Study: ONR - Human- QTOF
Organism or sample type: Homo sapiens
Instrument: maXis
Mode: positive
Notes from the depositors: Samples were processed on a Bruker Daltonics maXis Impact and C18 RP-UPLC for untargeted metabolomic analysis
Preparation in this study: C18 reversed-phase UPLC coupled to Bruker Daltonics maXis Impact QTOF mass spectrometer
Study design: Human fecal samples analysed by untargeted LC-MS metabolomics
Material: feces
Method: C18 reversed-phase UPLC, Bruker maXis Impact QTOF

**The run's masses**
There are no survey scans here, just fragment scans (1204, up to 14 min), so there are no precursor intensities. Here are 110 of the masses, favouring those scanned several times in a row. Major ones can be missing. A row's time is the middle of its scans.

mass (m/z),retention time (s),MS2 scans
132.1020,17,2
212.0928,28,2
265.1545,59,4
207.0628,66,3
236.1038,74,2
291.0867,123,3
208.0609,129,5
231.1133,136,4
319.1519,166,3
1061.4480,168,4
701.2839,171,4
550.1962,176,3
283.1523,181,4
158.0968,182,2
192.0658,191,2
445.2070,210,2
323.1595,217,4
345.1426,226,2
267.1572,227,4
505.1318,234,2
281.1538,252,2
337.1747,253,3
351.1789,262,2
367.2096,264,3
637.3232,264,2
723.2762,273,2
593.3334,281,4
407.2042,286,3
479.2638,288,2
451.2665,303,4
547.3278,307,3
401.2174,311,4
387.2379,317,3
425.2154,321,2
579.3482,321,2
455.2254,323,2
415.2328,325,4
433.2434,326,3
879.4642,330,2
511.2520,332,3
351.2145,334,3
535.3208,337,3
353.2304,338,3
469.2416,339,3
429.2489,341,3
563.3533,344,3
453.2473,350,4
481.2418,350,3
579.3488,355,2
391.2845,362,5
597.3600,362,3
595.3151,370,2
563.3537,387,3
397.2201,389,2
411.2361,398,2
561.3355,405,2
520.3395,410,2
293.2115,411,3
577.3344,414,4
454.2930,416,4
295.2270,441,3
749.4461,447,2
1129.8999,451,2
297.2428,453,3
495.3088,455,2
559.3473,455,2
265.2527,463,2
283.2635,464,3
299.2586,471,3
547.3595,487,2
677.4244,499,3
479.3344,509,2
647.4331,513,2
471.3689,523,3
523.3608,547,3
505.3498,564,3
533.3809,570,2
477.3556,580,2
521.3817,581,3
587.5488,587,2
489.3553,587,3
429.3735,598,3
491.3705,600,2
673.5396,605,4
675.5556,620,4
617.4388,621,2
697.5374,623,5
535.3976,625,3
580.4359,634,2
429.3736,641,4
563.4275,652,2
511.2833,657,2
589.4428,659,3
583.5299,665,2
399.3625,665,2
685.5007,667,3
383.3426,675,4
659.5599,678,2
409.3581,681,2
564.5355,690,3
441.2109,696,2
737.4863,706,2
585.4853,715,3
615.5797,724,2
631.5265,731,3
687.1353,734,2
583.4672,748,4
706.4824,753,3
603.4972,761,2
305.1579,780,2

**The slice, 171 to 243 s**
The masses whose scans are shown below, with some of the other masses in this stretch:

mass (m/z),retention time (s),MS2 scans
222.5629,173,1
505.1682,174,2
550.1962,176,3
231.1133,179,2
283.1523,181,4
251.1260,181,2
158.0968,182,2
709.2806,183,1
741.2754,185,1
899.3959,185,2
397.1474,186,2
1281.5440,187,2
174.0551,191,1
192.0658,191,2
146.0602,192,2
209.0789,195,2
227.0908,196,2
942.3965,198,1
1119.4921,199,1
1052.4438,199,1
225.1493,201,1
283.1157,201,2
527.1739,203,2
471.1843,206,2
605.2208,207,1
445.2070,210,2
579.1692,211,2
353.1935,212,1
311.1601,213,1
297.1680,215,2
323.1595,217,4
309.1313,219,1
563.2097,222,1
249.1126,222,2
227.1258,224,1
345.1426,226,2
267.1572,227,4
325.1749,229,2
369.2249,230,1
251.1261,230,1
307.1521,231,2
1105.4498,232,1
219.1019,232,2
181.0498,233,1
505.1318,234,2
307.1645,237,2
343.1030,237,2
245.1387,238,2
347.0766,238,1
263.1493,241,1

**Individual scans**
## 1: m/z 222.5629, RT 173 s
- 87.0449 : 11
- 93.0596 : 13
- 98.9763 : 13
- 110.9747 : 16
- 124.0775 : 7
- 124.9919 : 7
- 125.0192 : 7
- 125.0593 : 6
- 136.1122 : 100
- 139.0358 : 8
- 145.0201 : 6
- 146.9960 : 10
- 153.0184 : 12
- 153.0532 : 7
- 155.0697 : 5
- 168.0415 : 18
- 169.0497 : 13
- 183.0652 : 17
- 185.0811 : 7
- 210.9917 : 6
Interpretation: Unknown.

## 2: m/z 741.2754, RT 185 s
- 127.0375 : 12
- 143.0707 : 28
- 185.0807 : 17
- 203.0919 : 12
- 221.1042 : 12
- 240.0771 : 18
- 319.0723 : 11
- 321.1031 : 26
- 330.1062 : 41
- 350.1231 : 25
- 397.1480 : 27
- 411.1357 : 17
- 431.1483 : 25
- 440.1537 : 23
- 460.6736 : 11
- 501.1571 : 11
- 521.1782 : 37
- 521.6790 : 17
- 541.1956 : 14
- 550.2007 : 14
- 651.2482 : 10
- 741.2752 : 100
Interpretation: By mass alone: 143.0707 C7H11O3+.

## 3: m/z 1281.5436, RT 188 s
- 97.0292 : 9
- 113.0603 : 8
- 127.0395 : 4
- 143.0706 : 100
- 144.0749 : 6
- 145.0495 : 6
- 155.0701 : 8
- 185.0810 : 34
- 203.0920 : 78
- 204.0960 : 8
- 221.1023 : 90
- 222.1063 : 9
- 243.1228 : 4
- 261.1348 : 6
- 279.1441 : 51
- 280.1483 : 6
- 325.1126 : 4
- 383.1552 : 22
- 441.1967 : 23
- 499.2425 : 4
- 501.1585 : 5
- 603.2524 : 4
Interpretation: By mass alone: 143.0706 C7H11O3+, 113.0603 C6H9O2+, 97.0292 C5H5O2+.

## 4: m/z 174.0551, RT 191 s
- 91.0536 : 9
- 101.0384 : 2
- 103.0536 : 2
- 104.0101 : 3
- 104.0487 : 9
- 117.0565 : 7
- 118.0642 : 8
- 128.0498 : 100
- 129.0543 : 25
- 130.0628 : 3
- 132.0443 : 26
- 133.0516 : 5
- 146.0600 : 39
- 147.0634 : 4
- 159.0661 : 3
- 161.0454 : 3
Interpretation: Tentatively (2-oxo-2,3-dihydro-1H-indol-3-yl)acetic acid, O=C(O)CC1C(O)=Nc2ccccc21 (C10H9NO3, [M+H-H2O]+). This ion alone may not settle the call.
Peak assignments:
m/z 146.0600 C9H8NO+ (CO lost)
m/z 132.0443 C8H6NO+ (C2H2O lost)
m/z 128.0498 C9H6N+ (CH2O2 lost)
m/z 91.0536 C7H7+ (C3HNO2 lost)

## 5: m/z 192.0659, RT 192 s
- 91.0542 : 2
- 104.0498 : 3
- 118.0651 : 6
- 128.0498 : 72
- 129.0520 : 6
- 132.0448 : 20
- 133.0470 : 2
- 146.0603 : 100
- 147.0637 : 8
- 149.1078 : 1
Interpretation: Appears at about the same time as scan 4, and together they fit one molecule, C10H9NO3, as [M+H-H2O]+ there and [M+H]+ here. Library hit: (2-oxo-2,3-dihydro-1H-indol-3-yl)acetic acid; C10H9NO3; [M+H]+; O=C(O)CC1C(O)=Nc2ccccc21. Stereochemistry is not determined.
Peak assignments:
m/z 146.0603 C9H8NO+ (CH2O2 lost)
m/z 132.0448 C8H6NO+ (*C1C(O)=Nc2ccccc21)
m/z 128.0498 C9H6N+ (CH2O2 + H2O lost)
m/z 118.0651 C8H8N+ (C2H2O3 lost)
m/z 104.0498 C7H6N+ (C3H4O3 lost)
m/z 91.0542 C7H7+ benzyl/tropylium

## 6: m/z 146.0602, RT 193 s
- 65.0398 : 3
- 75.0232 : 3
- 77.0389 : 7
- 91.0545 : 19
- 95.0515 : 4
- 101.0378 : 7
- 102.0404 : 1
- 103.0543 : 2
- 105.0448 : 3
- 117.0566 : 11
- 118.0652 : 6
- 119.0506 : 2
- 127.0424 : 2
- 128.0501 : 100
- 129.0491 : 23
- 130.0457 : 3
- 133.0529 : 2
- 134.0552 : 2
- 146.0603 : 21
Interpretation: Ion formula C9H8NO+; adduct and structure open. Likely class: Isoquinolines and derivatives. Possibly formed in the source.
Peak assignments:
m/z 146.0603 precursor
m/z 128.0501 C9H6N+ (H2O lost)
m/z 118.0652 C8H8N+ (CO lost)
m/z 117.0566 C8H7N+•
m/z 101.0378 C8H5+ (CH3NO lost)
m/z 91.0545 C7H7+ (C2HNO lost)
m/z 77.0389 C6H5+ (C3H3NO lost)

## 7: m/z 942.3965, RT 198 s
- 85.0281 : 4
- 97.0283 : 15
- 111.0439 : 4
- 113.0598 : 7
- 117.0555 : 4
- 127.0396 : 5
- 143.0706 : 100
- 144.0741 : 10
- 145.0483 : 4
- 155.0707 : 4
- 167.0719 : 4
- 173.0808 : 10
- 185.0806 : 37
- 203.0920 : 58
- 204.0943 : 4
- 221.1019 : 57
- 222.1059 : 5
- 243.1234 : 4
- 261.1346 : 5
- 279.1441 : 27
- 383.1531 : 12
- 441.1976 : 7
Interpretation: By mass alone: 143.0706 C7H11O3+, 127.0396 C6H7O3+, 113.0598 C6H9O2+.

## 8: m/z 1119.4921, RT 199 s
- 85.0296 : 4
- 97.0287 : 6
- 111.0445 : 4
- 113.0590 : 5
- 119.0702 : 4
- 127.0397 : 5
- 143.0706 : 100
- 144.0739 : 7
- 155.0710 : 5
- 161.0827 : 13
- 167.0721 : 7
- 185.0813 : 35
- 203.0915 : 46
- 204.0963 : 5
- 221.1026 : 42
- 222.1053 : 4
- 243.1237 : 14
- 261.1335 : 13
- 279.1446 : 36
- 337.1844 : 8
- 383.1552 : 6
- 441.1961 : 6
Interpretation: By mass alone: 155.0710 C8H11O3+, 143.0706 C7H11O3+, 97.0287 C5H5O2+.

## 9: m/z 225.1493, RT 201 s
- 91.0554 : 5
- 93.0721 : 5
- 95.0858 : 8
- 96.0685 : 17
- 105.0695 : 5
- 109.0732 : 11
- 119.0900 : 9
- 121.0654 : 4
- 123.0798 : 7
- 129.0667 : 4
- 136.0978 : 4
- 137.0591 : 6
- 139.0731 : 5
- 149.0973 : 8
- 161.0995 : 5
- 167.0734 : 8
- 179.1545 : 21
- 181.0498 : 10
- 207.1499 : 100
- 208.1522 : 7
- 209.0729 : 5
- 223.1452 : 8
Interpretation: By mass alone: 105.0695 C8H9+, 95.0858 C7H11+.

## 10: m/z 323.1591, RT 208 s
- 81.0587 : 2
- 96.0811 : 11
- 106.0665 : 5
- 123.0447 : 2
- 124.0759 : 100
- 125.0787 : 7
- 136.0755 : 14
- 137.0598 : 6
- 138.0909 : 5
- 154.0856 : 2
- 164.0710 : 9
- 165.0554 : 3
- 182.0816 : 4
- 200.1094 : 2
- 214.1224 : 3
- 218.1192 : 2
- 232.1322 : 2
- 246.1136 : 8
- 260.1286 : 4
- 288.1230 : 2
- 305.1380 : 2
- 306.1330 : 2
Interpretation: Ion formula C16H23N2O5+; adduct and structure open.
Peak assignments:
m/z 246.1136 C14H16NO3+ (C2H7NO2 lost)
m/z 164.0710 C9H10NO2+ (C7H13NO3 lost)
m/z 138.0909 C8H12NO+ (C8H11NO4 lost)
m/z 137.0598 C8H9O2+ (C8H14N2O3 lost)
m/z 136.0755 C8H10NO+ (C8H13NO4 lost)
m/z 124.0759 C7H10NO+ (C9H13NO4 lost)
m/z 96.0811 C6H10N+

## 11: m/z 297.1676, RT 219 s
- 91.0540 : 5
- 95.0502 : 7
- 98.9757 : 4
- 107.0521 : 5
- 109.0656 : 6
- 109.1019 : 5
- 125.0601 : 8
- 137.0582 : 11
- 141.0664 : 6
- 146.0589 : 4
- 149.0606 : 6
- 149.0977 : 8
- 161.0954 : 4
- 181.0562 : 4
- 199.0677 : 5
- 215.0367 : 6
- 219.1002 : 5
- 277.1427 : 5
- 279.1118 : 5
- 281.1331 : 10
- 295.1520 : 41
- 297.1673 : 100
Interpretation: By mass alone: 109.1019 C8H13+, 91.0540 C7H7+.

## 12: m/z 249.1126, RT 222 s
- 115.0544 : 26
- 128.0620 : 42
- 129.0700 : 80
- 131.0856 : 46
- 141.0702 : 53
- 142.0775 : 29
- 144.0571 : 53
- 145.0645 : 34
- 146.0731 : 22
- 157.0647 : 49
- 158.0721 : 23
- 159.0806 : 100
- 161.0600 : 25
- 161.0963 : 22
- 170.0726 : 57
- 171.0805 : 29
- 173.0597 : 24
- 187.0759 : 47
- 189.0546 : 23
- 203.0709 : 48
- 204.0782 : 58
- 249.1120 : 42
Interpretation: Ion formula C14H17O4+; adduct and structure open.
Peak assignments:
m/z 249.1120 precursor
m/z 204.0782 C12H12O3+•
m/z 203.0709 C12H11O3+ (C2H6O lost)
m/z 189.0546 C11H9O3+ (C3H8O lost)
m/z 187.0759 C12H11O2+ (C2H6O2 lost)
m/z 173.0597 C11H9O2+ (C3H8O2 lost)
m/z 171.0805 C12H11O+ (C2H6O3 lost)
m/z 170.0726 C12H10O+•
m/z 161.0963 C11H13O+ (C3H4O3 lost)
m/z 161.0600 C10H9O2+ (C4H8O2 lost)
m/z 159.0806 C11H11O+ (C3H6O3 lost)
m/z 158.0721 C11H10O+•
m/z 157.0647 C11H9O+ (C3H8O3 lost)
m/z 146.0731 C10H10O+•
m/z 145.0645 C10H9O+ (C4H8O3 lost)
m/z 144.0571 C10H8O+•
m/z 142.0775 C11H10+•
m/z 141.0702 C11H9+ (C3H8O4 lost)
m/z 131.0856 C10H11+ (C4H6O4 lost)
m/z 129.0700 C10H9+ (C4H8O4 lost)
m/z 128.0620 C10H8+•
m/z 115.0544 C9H7+ (C5H10O4 lost)

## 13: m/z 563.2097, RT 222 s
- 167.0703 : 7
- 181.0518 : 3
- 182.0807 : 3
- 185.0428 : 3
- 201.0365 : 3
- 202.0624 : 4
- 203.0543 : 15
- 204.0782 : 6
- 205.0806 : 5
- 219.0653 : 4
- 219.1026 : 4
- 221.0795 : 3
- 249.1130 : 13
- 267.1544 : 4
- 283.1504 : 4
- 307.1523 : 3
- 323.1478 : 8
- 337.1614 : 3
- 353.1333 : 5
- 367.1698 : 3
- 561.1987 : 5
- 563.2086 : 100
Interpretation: Ion formula probably C26H36NaO12+. This scan alone may not settle the call.
Peak assignments:
m/z 563.2086 precursor
m/z 337.1614 C16H26NaO6+
m/z 323.1478 C15H24NaO6+
m/z 307.1523 C15H24NaO5+
m/z 249.1130 C14H17O4+
m/z 221.0795 C10H14NaO4+
m/z 219.1026 C13H15O3+
m/z 219.0653 C12H11O4+
m/z 204.0782 C12H12O3+•
m/z 202.0624 C12H10O3+•
m/z 201.0365 C6H10NaO6+
m/z 185.0428 C6H10NaO5+
m/z 167.0703 C9H11O3+

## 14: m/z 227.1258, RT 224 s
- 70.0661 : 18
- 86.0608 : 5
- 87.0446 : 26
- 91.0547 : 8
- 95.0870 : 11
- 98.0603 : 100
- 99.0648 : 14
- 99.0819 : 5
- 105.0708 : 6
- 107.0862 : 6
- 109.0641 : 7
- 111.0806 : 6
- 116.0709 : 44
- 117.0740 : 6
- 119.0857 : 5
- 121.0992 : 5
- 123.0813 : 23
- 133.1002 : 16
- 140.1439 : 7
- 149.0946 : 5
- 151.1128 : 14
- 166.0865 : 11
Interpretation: By mass alone: 87.0446 C4H7O2+.

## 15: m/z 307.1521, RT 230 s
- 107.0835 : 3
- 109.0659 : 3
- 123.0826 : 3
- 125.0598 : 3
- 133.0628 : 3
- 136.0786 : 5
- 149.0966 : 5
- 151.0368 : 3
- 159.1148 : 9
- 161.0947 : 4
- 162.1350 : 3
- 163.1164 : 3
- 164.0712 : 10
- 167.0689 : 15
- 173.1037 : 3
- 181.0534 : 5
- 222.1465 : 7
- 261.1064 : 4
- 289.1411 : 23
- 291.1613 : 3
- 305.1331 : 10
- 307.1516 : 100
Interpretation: Ion formula C15H24NaO5+; adduct and structure open.
Peak assignments:
m/z 307.1516 precursor
m/z 289.1411 C15H22NaO4+ (H2O lost)
m/z 167.0689 C7H12NaO3+ (C8H12O2 lost)
m/z 161.0947 C9H14NaO+ (C6H10O4 lost)
m/z 151.0368 C6H8NaO3+ (C9H16O2 lost)
m/z 149.0966 C10H13O+ (C5H11NaO4 lost)
m/z 133.0628 C7H10NaO+ (C8H14O4 lost)
m/z 125.0598 C7H9O2+ (C8H15NaO3 lost)
m/z 109.0659 C7H9O+ (C8H15NaO4 lost)
Candidates for C15H24O5 [M+Na]+, with the chance of each:
Dihydroartemisinin, CC1CCC2C(C)C(O)OC3OC4(C)CCC1C32OO4, p=10%
other, p=90%

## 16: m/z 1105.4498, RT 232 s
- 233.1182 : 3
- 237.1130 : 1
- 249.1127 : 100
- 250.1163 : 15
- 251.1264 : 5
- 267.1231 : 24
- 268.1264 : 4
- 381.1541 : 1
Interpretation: Ion formula C54H73O24+; adduct and structure open. Likely class: Lignan glycosides.
Peak assignments:
m/z 267.1231 C14H19O5+
m/z 249.1127 C14H17O4+

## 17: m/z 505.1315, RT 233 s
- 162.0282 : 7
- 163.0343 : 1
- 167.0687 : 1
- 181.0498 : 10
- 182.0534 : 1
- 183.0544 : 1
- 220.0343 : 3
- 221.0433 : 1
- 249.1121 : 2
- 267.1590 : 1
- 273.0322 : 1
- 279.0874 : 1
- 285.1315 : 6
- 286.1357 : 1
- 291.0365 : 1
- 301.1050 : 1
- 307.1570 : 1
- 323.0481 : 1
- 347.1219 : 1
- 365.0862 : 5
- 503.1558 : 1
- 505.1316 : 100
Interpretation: Ion C22H26NaO12+, likely [M+Na]+ of C22H26O12; structure open.
Peak assignments:
m/z 505.1316 precursor
m/z 301.1050 C15H18NaO5+
m/z 291.0365 C10H11O10+
m/z 279.0874 C14H15O6+
m/z 267.1590 C15H23O4+
m/z 249.1121 C14H17O4+
m/z 221.0433 C9H10NaO5+
m/z 220.0343 C9H9NaO5+•
m/z 181.0498 C9H9O4+
m/z 167.0687 C7H12NaO3+
m/z 162.0282 C7H7NaO3+•
Candidates for C22H26O12 [M+Na]+, with the chance of each:
4-Hydroxy-2-methoxyphenol 1-O-(6-O-syringoyl)glucoside, COc1cc(O)ccc1OC1OC(COC(=O)c2cc(OC)c(O)c(OC)c2)C(O)C(O)C1O, p=44%
COc1cc(OC2OC(COC(=O)c3cc(OC)c(O)c(OC)c3)C(O)C(O)C2O)ccc1O, p=23%
COc1ccc(OC2OC(COC(=O)c3cc(OC)c(O)c(OC)c3)C(O)C(O)C2O)c(O)c1, p=4%
other, p=29%

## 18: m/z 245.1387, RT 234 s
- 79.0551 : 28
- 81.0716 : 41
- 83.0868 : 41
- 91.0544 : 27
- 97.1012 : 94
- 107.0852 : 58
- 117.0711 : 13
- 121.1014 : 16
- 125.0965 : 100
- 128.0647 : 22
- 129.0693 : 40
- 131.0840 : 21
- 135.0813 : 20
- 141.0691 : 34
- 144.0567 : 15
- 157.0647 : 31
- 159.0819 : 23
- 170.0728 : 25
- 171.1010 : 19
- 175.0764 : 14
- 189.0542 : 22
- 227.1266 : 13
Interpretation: Ion formula C12H21O5+; adduct and structure open.
Peak assignments:
m/z 175.0764 C11H11O2+
m/z 171.1010 C9H15O3+ (C3H6O2 lost)
m/z 157.0647 C11H9O+
m/z 144.0567 C10H8O+•
m/z 135.0813 C9H11O+
m/z 129.0693 C10H9+
m/z 125.0965 C8H13O+ (C4H8O4 lost)
m/z 121.1014 C9H13+ (C3H8O5 lost)
m/z 117.0711 C9H9+
m/z 107.0852 C8H11+ (C4H10O5 lost)
m/z 97.1012 C7H13+ (C5H8O5 lost)
m/z 91.0544 C7H7+
m/z 79.0551 C6H7+ (C6H14O5 lost)

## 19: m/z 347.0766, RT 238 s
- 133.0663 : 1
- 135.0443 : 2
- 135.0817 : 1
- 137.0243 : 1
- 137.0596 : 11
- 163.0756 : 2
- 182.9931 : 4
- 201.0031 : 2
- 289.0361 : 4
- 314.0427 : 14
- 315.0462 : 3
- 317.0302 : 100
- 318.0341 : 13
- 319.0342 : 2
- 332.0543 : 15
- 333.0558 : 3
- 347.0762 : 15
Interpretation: Tentative: 2-(3,4-dihydroxyphenyl)-5,7-dihydroxy-6,8-dimethoxychromen-4-one (C17H14O8, [M+H]+), COc1c(O)c(OC)c2oc(-c3ccc(O)c(O)c3)cc(=O)c2c1O, or a close isomer.
Peak assignments:
m/z 347.0762 precursor
m/z 332.0543 C16H12O8+•
m/z 317.0302 C15H9O8+ (C2H6 lost)
m/z 314.0427 C16H10O7+•
m/z 289.0361 C14H9O7+ (C3H6O lost)

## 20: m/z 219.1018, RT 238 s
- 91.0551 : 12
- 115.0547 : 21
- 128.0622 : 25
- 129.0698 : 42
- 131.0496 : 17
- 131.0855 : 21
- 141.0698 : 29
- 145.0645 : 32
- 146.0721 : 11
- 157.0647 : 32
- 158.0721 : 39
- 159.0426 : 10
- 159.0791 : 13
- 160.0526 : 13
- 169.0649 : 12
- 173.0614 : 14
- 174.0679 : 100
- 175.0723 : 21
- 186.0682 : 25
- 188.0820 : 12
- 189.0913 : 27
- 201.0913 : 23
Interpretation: Ion formula C13H15O3+; adduct and structure open.
Peak assignments:
m/z 201.0913 C13H13O2+ (H2O lost)
m/z 189.0913 C12H13O2+ (CH2O lost)
m/z 186.0682 C12H10O2+•
m/z 174.0679 C11H10O2+•
m/z 169.0649 C12H9O+
m/z 160.0526 C10H8O2+•
m/z 158.0721 C11H10O+•
m/z 157.0647 C11H9O+ (C2H6O2 lost)
m/z 146.0721 C10H10O+•
m/z 145.0645 C10H9O+ (C3H6O2 lost)
m/z 141.0698 C11H9+ (C2H6O3 lost)
m/z 131.0855 C10H11+ (C3H4O3 lost)
m/z 131.0496 C9H7O+ (C4H8O2 lost)
m/z 129.0698 C10H9+ (C3H6O3 lost)
m/z 128.0622 C10H8+•
m/z 115.0547 C9H7+ (C4H8O3 lost)
m/z 91.0551 C7H7+ (C6H8O3 lost)

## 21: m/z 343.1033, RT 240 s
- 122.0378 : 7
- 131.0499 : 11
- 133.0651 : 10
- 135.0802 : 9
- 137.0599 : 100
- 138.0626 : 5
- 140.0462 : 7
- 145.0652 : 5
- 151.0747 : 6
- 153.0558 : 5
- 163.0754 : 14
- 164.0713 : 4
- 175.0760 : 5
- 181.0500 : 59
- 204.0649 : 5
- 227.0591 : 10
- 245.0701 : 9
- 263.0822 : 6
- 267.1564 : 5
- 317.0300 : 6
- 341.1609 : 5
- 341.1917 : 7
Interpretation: Ion formula C15H19O9+; adduct and structure open.
Peak assignments:
m/z 181.0500 C9H9O4+ (C6H10O5 lost)
m/z 175.0760 C11H11O2+ (C4H8O7 lost)
m/z 163.0754 C10H11O2+ (C5H8O7 lost)
m/z 153.0558 C8H9O3+ (C7H10O6 lost)
m/z 151.0747 C9H11O2+ (C6H8O7 lost)
m/z 145.0652 C10H9O+ (C5H10O8 lost)
m/z 137.0599 C8H9O2+
m/z 135.0802 C9H11O+
m/z 133.0651 C9H9O+
m/z 131.0499 C9H7O+

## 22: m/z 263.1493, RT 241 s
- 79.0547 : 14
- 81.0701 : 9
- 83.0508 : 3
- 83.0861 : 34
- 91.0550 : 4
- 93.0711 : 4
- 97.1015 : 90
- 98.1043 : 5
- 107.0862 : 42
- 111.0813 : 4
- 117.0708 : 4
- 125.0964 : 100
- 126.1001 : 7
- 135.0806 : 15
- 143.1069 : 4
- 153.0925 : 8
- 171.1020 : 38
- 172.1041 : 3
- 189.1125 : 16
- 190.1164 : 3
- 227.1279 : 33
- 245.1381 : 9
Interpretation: C12H22O6, [M+H]+: MG 9:1;O2 or an isomer (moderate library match).
Peak assignments:
m/z 245.1381 C12H21O5+ (H2O lost)
m/z 227.1279 C12H19O4+ (2 H2O lost)
m/z 189.1125 C9H17O4+ (C3H6O2 lost)
m/z 171.1020 C9H15O3+ (C3H8O3 lost)
m/z 143.1069 C8H15O2+ (C4H8O4 lost)
m/z 135.0806 C9H11O+
m/z 125.0964 C8H13O+ (C4H10O5 lost)
m/z 117.0708 C9H9+
m/z 111.0813 C7H11O+ (C5H12O5 lost)
m/z 107.0862 C8H11+
m/z 97.1015 C7H13+ (C5H10O6 lost)
m/z 93.0711 C7H9+
m/z 91.0550 C7H7+
m/z 83.0861 C6H11+ (C6H12O6 lost)
m/z 81.0701 C6H9+ (C6H14O6 lost)
m/z 79.0547 C6H7+

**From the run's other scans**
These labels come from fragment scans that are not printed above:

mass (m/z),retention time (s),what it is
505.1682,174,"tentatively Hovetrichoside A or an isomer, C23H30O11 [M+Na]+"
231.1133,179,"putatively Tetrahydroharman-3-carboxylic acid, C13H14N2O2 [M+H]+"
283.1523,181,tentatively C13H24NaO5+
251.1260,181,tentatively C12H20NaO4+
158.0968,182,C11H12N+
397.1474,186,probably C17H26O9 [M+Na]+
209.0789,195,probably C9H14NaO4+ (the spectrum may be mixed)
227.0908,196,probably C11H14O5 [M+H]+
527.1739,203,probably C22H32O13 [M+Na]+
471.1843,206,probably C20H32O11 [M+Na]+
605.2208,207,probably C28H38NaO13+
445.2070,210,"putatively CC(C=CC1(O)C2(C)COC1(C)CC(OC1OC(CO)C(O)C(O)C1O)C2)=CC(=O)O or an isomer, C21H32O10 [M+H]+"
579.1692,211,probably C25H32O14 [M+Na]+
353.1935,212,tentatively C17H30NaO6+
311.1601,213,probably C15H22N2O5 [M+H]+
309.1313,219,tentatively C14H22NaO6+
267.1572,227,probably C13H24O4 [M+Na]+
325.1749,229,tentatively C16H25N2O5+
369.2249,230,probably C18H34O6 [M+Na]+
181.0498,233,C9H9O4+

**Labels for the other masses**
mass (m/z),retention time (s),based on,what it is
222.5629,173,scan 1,not assigned
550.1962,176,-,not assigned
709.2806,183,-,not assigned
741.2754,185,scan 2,not assigned
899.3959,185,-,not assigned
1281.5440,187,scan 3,not assigned
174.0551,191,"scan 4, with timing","probably [M+H-H2O]+ of the molecule that gives 192.0658 (putatively (2-oxo-2,3-dihydro-1H-indol-3-yl)acetic acid)"
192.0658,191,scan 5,"putatively (2-oxo-2,3-dihydro-1H-indol-3-yl)acetic acid, C10H9NO3 [M+H]+"
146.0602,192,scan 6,C9H8NO+
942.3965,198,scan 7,not assigned
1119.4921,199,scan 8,not assigned
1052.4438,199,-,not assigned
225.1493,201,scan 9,not assigned
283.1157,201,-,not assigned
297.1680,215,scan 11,not assigned
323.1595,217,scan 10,C16H23N2O5+
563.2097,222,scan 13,tentatively C26H36NaO12+
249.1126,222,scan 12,C14H17O4+
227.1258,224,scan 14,not assigned
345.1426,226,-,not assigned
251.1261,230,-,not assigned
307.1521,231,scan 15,C15H24NaO5+
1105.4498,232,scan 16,C54H73O24+
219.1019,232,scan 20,C13H15O3+
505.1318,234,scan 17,probably C22H26O12 [M+Na]+
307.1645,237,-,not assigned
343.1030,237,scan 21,C15H19O9+
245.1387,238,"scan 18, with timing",probably [M+H-H2O]+ of the molecule that gives 263.1493 (tentatively MG 9:1;O2 or an isomer)
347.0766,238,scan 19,"tentatively 2-(3,4-dihydroxyphenyl)-5,7-dihydroxy-6,8-dimethoxychromen-4-one or an isomer, C17H14O8 [M+H]+"
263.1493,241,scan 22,"tentatively MG 9:1;O2 or an isomer, C12H22O6 [M+H]+"

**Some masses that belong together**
- At 191 s, 2 masses probably come from one molecule, putatively (2-oxo-2,3-dihydro-1H-indol-3-yl)acetic acid (C10H9NO3): 192.0658 [M+H]+ and 174.0551 [M+H-H2O]+.
- At 241 s, 2 masses probably come from one molecule, tentatively MG 9:1;O2 or an isomer (C12H22O6): 263.1493 [M+H]+ and 245.1387 [M+H-H2O]+.